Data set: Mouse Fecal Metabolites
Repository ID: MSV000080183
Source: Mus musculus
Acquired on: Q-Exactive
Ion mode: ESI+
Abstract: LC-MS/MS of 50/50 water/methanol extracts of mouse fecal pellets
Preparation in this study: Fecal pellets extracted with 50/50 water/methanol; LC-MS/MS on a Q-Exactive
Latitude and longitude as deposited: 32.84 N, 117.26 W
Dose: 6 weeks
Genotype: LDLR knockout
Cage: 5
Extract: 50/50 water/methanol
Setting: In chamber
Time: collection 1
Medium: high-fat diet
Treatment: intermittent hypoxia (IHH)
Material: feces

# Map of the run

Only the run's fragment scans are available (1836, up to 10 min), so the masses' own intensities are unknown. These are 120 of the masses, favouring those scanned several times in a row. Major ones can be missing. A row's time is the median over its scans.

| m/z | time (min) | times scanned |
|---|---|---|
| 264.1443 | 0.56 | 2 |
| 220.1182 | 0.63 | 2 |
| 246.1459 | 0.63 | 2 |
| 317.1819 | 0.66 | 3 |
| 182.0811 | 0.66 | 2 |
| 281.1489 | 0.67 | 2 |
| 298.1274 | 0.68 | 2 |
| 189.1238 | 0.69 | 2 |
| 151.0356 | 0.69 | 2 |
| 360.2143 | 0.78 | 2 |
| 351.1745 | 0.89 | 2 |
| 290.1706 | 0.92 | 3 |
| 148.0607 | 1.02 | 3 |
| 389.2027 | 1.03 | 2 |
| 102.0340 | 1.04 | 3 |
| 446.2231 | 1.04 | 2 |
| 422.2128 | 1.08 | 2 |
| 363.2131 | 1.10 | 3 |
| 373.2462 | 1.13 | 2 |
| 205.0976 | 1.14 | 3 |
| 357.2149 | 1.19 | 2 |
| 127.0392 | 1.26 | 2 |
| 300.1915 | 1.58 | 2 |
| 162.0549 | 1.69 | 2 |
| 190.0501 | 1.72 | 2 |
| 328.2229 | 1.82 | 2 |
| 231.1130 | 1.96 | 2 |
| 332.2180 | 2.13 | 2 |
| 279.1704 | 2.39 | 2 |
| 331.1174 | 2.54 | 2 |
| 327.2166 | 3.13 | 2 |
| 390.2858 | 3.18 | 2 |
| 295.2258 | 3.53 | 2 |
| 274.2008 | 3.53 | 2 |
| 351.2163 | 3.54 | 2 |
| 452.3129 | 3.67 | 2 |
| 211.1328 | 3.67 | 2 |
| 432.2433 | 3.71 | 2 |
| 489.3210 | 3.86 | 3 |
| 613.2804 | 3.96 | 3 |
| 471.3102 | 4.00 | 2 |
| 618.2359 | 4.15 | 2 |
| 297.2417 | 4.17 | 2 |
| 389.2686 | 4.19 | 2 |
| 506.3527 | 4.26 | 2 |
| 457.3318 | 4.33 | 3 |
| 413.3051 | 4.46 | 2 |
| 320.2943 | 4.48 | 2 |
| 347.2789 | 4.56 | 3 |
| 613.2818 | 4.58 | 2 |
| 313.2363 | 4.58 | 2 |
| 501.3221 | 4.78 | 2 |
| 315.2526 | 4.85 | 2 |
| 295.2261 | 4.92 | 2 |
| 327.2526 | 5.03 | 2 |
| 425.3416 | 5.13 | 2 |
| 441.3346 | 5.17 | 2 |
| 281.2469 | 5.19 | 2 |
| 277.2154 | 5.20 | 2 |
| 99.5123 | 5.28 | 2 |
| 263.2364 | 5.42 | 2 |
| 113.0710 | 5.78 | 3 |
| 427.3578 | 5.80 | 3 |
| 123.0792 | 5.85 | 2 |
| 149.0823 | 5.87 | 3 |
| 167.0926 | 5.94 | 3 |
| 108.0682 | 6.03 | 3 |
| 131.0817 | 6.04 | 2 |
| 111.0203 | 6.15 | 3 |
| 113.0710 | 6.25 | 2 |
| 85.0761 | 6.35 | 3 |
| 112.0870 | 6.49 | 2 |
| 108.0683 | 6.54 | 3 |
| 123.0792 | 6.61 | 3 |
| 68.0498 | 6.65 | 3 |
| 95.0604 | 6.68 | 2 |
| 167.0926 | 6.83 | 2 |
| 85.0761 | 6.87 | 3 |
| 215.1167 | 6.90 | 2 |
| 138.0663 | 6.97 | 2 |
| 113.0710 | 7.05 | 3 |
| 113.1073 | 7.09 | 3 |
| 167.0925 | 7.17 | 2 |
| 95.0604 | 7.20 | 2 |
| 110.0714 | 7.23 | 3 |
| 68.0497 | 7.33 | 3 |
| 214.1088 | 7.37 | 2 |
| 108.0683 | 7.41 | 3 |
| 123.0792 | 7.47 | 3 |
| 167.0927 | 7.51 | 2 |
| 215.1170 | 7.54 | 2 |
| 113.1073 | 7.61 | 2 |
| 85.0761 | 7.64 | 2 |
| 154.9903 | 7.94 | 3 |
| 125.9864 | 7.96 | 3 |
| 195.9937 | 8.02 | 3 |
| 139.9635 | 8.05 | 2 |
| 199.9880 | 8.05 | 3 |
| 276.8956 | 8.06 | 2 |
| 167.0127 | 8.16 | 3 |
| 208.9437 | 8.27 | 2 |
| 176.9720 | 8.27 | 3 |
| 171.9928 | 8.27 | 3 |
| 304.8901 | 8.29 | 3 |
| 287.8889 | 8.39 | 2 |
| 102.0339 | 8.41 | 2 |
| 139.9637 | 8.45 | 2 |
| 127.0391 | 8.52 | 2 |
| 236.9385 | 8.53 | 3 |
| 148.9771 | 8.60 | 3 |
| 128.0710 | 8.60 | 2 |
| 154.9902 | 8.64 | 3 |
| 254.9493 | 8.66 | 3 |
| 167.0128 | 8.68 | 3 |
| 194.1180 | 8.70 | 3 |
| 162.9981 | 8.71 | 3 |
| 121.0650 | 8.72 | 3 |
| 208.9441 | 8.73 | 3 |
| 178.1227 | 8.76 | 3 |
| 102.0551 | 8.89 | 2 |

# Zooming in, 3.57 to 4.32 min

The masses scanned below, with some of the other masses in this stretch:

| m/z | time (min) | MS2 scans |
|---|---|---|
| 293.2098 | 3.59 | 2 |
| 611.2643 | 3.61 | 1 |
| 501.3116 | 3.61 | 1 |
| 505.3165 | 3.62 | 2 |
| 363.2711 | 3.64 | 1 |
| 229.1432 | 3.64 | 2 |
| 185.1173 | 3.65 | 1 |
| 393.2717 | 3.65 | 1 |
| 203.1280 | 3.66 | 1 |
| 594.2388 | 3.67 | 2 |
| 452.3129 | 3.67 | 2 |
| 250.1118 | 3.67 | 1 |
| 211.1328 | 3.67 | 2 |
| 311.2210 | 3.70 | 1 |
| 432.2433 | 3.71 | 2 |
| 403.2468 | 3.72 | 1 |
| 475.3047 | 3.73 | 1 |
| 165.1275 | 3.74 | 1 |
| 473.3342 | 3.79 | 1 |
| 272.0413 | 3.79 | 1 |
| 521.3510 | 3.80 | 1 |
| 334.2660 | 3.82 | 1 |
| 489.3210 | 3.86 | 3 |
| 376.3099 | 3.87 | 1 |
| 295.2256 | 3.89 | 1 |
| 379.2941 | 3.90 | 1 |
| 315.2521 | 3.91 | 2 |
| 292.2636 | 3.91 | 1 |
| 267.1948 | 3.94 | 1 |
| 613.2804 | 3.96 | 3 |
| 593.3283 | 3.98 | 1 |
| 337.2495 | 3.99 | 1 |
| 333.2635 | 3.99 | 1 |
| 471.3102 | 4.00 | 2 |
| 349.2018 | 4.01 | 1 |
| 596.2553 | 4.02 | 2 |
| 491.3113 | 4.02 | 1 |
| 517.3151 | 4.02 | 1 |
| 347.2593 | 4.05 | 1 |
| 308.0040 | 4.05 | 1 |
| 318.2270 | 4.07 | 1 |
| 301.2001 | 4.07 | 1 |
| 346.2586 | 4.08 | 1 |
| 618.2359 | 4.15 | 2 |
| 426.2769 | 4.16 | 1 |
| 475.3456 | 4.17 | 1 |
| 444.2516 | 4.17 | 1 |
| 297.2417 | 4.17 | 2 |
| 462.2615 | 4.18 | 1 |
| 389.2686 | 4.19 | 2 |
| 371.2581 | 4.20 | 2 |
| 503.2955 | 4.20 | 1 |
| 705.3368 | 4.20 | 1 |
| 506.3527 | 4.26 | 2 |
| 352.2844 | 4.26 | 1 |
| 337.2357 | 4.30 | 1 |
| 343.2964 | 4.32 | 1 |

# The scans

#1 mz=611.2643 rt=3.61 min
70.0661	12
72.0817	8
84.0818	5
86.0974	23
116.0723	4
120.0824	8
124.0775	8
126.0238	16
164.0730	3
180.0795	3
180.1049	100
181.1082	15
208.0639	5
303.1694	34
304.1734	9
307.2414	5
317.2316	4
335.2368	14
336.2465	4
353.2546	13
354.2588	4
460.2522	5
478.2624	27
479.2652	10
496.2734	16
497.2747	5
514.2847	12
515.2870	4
Likely formula C26H43NO10S2 ([M+NH4]+, ion C26H47N2O10S2+). A better scan would help confirm this. Confidence 0.87.
Ranked candidates for C26H43NO10S2 [M+NH4]+: 8% Taurocholenate sulfate, CC(C=CC(=O)NCCS(=O)(=O)O)C1CCC2C3C(O)CC4CC(OS(=O)(=O)O)CCC4(C)C3CC(O)C12C; 6% CC(CCC(=O)NCCS(=O)(=O)O)C1CCC2C3C(OS(=O)(=O)O)CC4CC(=O)CCC4(C)C3CC(O)C12C (in silico); 4% CC(CCC(=O)NCCS(=O)(=O)O)C1CCC2C3C(O)CC4CC(=O)CCC4(C)C3CC(OS(=O)(=O)O)C12C (in silico); 82% something else

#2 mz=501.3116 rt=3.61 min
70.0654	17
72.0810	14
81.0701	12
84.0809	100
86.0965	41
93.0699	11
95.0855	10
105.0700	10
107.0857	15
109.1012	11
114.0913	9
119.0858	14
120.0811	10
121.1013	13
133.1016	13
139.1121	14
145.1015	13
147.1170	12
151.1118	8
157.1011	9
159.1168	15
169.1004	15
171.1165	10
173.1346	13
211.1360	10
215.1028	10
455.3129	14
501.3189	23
By mass alone: 159.1168 C12H15+, 107.0857 C8H11+, 86.0965 C5H12N+, 84.0809 C5H10N+, 70.0654 C4H8N+. Ranked ion formulas (unconfirmed): C32H41N2O3+, score 0.15. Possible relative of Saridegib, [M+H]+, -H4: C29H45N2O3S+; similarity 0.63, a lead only.

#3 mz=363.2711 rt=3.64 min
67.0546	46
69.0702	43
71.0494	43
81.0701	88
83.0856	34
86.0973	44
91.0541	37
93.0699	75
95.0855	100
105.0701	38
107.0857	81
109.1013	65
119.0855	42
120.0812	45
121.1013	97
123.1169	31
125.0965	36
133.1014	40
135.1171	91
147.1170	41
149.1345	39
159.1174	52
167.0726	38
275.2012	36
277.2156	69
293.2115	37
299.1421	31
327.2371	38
By mass alone: 135.1171 C10H15+, 107.0857 C8H11+, 95.0855 C7H11+, 93.0699 C7H9+, 81.0701 C6H9+.

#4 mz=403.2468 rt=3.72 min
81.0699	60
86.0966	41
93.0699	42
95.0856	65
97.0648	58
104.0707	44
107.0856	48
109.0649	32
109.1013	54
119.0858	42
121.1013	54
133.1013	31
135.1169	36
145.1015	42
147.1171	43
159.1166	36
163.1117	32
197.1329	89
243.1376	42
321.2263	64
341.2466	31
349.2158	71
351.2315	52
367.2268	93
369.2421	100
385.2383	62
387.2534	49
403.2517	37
Mass differences fit H2O to 385.2383, 2 H2O to 367.2268, 3 H2O to 349.2158. By mass alone: 109.1013 C8H13+, 107.0856 C8H11+, 104.0707 C4H10NO2+, 95.0856 C7H11+, 81.0699 C6H9+.

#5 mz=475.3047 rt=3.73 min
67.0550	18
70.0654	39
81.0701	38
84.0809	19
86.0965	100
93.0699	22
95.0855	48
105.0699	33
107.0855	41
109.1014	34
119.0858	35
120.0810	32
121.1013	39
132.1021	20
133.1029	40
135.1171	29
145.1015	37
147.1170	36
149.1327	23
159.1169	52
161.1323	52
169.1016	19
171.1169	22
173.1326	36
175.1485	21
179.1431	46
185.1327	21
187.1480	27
By mass alone: 159.1169 C12H15+, 107.0855 C8H11+, 95.0855 C7H11+, 86.0965 C5H12N+, 70.0654 C4H8N+.

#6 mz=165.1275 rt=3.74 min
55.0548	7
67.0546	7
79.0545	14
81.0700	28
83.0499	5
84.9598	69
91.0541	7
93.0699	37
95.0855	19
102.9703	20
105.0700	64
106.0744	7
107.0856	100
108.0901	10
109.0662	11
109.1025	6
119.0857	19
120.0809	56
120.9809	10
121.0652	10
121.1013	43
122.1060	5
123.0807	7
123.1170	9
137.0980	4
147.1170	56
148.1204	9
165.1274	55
Mass differences fit H2O to 147.1170, C2H6O to 119.0857, C4H8 to 109.0662. By mass alone: 147.1170 C11H15+, 120.0809 C8H10N+, 107.0856 C8H11+, 105.0700 C8H9+, 93.0699 C7H9+.

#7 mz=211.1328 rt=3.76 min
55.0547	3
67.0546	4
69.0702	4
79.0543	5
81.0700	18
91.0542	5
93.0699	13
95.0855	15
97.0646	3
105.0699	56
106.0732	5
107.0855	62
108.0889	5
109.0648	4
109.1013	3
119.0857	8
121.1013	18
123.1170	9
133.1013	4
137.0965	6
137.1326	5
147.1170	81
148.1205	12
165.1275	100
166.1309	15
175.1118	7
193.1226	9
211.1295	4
Mass differences fit CH2O2 to 165.1275, CH2O2 + H2O to 147.1170. Fragment formulas: 165.1275 C11H17O+, 147.1170 C11H15+. Likely formula C12H18O3 ([M+H]+, ion C12H19O3+). Confidence 0.76.

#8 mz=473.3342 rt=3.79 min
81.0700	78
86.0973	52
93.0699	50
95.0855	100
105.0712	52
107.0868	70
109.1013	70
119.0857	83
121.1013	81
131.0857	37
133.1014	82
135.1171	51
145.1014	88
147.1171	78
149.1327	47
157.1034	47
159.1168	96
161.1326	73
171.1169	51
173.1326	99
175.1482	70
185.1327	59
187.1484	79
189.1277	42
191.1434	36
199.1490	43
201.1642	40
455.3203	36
Ranked ion formulas (unconfirmed): C29H43F2N2O+, score 0.85; C28H45N2O4+, score 0.11. The first would be C29H42F2N2O as [M+H]+. If C29H43F2N2O+: assigned product ions: 189.1277 C13H17O+, 157.1034 C9H14FO+, 109.1013 C8H13+, 95.0855 C7H11+, 86.0973 C5H12N+, 81.0700 C6H9+.

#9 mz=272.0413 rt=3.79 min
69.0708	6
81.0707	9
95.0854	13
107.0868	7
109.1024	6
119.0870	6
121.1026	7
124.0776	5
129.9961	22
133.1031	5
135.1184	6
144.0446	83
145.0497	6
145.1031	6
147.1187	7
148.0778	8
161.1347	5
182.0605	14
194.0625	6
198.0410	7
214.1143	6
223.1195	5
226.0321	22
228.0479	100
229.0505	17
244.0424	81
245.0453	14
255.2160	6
By mass alone: 95.0854 C7H11+, 69.0708 C5H9+.

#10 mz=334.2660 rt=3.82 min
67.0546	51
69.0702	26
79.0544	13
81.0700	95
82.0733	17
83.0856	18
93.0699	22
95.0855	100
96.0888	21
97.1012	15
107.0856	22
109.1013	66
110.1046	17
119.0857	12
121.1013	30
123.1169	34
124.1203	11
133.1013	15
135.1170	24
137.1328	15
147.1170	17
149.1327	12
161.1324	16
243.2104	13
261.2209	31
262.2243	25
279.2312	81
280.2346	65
Mass differences fit 3 H2O to 280.2346. By mass alone: 123.1169 C9H15+, 109.1013 C8H13+, 95.0855 C7H11+, 81.0700 C6H9+, 67.0546 C5H7+.

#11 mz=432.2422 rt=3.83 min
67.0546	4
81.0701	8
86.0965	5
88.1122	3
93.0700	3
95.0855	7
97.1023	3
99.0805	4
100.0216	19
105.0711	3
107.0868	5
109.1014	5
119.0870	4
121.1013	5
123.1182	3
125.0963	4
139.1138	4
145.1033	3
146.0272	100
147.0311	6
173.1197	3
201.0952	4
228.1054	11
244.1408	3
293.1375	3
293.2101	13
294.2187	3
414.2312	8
Likely formula C21H37NO6S ([M+H]+, ion C21H38NO6S+). A better scan would help confirm this. Confidence 0.71.

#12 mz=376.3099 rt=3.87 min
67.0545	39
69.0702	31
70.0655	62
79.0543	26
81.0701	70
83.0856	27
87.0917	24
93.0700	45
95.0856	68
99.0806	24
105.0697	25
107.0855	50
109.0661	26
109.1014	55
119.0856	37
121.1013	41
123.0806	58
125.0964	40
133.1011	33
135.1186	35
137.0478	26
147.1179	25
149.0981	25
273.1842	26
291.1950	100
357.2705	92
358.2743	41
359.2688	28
By mass alone: 109.1014 C8H13+, 107.0855 C8H11+, 95.0856 C7H11+, 81.0701 C6H9+, 70.0655 C4H8N+.

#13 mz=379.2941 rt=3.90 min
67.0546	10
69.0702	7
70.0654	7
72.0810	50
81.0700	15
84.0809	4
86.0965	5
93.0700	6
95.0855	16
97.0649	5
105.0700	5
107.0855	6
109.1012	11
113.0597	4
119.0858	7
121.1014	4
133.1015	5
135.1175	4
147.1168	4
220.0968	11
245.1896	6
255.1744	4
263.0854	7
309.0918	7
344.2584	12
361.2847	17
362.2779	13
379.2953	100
Mass differences fit H2O to 361.2847, H2O + NH3 to 344.2584. Assigned product ions: 361.2847 C22H37N2O2+, 344.2584 C22H34NO2+, 109.1012 C8H13+, 95.0855 C7H11+, 81.0700 C6H9+, 72.0810 C4H10N+. Likely formula C22H38N2O3 ([M+H]+, ion C22H39N2O3+). Confidence 0.79.

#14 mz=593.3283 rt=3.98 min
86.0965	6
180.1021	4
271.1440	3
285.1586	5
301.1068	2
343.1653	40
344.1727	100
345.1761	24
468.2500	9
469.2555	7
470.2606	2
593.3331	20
Fragments: 469.2555 C28H37O6+, 343.1653 C19H23N2O4+, 86.0965 C5H12N+. Likely formula C33H44N4O6 ([M+H]+, ion C33H45N4O6+). Confidence 0.74. Likely class: Tetrapyrroles and derivatives.
Ranked candidates for C33H44N4O6 [M+H]+: 16% CCC1=C(C)C(Cc2[nH]c(C=C3N=C(CC4NC(=O)C(C)C4CC)C(C)=C3CCC(=O)O)c(CCC(=O)O)c2C)NC1=O (in silico); 84% something else

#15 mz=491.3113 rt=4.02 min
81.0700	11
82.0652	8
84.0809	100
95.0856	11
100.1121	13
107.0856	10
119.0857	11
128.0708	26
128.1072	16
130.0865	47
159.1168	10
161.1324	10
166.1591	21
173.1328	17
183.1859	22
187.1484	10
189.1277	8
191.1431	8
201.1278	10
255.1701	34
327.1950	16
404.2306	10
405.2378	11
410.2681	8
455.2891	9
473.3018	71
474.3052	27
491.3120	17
Mass differences fit H2O to 473.3018. Assigned product ions: 473.3018 C27H41N2O5+, 130.0865 C6H12NO2+, 84.0809 C5H10N+. Ion formula probably C27H43N2O6+. Confidence 0.77.

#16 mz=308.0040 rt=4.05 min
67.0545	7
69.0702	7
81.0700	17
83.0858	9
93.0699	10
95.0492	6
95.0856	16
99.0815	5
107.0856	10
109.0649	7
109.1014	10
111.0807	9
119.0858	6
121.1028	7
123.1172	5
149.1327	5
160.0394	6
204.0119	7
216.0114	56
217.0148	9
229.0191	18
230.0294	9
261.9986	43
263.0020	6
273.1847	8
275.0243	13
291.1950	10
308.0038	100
Mass differences fit CH2O2 to 261.9986. Assigned ions: 261.9986 C12H8NO2S2+, 216.0114 C11H6NO2S+, 204.0119 C10H6NO2S+, 160.0394 C9H6NO2+. Likely formula C13H9NO4S2 ([M+H]+, ion C13H10NO4S2+).

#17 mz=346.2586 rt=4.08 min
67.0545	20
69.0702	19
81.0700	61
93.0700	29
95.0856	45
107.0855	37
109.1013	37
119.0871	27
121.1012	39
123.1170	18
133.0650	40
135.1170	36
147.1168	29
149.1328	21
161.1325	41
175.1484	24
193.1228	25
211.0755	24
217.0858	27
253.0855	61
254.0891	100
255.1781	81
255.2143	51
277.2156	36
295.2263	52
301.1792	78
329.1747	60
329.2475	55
By mass alone: 161.1325 C12H17+, 109.1013 C8H13+, 107.0855 C8H11+, 95.0856 C7H11+, 81.0700 C6H9+.

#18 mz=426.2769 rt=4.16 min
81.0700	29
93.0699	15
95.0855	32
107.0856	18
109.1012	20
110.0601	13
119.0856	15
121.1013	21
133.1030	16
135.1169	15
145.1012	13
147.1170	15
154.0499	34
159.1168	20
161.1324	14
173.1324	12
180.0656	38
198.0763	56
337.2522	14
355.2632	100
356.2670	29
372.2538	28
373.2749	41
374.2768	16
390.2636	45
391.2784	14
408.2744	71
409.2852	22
By mass alone: 159.1168 C12H15+, 109.1012 C8H13+, 107.0856 C8H11+, 95.0855 C7H11+, 81.0700 C6H9+.

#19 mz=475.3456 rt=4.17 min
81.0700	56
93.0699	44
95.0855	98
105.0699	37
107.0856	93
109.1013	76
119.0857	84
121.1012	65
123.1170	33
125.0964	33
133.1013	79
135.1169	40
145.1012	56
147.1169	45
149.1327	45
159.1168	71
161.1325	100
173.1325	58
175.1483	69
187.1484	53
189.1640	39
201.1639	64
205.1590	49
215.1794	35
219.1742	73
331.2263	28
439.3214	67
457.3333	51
Assigned ions: 161.1325 C12H17+, 95.0855 C7H11+. Composition C29H47O5+; not identified further. Confidence 0.99.

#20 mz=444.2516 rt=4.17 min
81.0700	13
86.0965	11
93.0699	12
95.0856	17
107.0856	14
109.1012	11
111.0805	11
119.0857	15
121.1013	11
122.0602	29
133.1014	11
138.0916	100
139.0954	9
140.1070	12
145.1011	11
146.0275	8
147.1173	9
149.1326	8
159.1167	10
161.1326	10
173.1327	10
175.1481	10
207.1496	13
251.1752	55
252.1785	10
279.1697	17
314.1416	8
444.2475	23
By mass alone: 119.0857 C9H11+, 107.0856 C8H11+, 95.0856 C7H11+, 93.0699 C7H9+, 81.0700 C6H9+. Ranked ion formulas (unconfirmed): C22H39NO6P+, score 0.29; C21H38N3O5S+, score 0.08.

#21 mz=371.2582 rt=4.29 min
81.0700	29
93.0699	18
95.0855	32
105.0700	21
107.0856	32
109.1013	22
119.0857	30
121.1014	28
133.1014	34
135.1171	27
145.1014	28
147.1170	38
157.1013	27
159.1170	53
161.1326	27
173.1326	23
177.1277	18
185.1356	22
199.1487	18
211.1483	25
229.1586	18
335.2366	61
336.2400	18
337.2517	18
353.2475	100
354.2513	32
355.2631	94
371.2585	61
Peaks explained: 353.2475 C24H33O2+, 335.2366 C24H31O+, 159.1170 C12H15+. Level 4: C24H35O3+.

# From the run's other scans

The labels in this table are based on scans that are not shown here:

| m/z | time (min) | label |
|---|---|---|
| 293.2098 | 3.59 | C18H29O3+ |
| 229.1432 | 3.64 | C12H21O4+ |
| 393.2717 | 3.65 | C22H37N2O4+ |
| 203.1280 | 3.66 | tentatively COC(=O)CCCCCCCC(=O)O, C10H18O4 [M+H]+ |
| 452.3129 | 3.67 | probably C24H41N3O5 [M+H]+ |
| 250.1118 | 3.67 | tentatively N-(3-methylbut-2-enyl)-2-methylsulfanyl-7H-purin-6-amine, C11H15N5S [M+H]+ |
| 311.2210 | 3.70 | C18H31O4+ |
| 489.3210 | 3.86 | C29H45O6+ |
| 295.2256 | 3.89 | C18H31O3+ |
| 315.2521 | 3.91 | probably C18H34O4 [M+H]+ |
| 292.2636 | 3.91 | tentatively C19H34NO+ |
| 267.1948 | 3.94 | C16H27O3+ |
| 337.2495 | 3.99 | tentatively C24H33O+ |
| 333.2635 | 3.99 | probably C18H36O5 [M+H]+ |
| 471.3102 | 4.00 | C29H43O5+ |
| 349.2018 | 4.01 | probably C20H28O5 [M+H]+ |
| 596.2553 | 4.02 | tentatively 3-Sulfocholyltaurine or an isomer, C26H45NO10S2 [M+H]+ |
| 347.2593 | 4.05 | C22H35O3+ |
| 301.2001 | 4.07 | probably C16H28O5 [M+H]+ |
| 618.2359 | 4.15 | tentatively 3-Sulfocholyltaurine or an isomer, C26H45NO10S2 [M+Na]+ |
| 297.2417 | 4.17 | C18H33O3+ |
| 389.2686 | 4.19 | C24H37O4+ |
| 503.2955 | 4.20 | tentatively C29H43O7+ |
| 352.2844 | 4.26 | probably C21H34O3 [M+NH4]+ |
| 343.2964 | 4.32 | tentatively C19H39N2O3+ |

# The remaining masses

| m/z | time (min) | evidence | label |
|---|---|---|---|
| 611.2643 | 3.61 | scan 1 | probably C26H43NO10S2 [M+NH4]+ |
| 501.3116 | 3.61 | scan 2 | unknown |
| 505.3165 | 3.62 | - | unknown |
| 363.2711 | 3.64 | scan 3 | unknown |
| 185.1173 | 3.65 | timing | probably [M+H-H2O]+ of the molecule that gives 203.1280 (tentatively COC(=O)CCCCCCCC(=O)O) |
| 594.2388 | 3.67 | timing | probably [M+H]+ of the molecule that gives 611.2643 (C26H43NO10S2) |
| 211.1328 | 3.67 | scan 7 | probably C12H18O3 [M+H]+ |
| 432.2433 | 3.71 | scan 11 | probably C21H37NO6S [M+H]+ |
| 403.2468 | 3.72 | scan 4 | unknown |
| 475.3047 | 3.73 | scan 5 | unknown |
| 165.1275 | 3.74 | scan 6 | unknown |
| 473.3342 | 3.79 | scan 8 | unknown |
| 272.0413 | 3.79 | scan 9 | unknown |
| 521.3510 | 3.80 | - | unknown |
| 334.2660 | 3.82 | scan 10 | unknown |
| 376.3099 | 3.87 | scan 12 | unknown |
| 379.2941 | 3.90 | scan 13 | probably C22H38N2O3 [M+H]+ |
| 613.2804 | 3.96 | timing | probably [M+NH4]+ of the molecule that gives 596.2553 (tentatively 3-Sulfocholyltaurine or an isomer) |
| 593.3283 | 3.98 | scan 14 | probably C33H44N4O6 [M+H]+ |
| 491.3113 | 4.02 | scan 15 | tentatively C27H43N2O6+ |
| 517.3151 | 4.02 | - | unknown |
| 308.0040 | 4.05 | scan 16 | probably C13H9NO4S2 [M+H]+ |
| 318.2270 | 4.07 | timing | probably [M+NH4]+ of the molecule that gives 301.2001 (C16H28O5) |
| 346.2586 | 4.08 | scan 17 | unknown |
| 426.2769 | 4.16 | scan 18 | unknown |
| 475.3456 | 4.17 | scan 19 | C29H47O5+ |
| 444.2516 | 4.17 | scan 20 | unknown |
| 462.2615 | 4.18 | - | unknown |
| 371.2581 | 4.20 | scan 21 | C24H35O3+ |
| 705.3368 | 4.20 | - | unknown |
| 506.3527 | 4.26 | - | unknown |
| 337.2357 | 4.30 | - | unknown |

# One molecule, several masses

- At 3.61 min, 2 masses probably come from one molecule, C26H43NO10S2: 611.2643 [M+NH4]+ and 594.2388 [M+H]+.
- At 3.66 min, 2 masses probably come from one molecule, tentatively COC(=O)CCCCCCCC(=O)O (C10H18O4): 203.1280 [M+H]+ and 185.1173 [M+H-H2O]+.
- At 4.02 min, 2 masses probably come from one molecule, tentatively 3-Sulfocholyltaurine or an isomer (C26H45NO10S2): 596.2553 [M+H]+ and 613.2804 [M+NH4]+.
- At 4.07 min, 2 masses probably come from one molecule, C16H28O5: 301.2001 [M+H]+ and 318.2270 [M+NH4]+.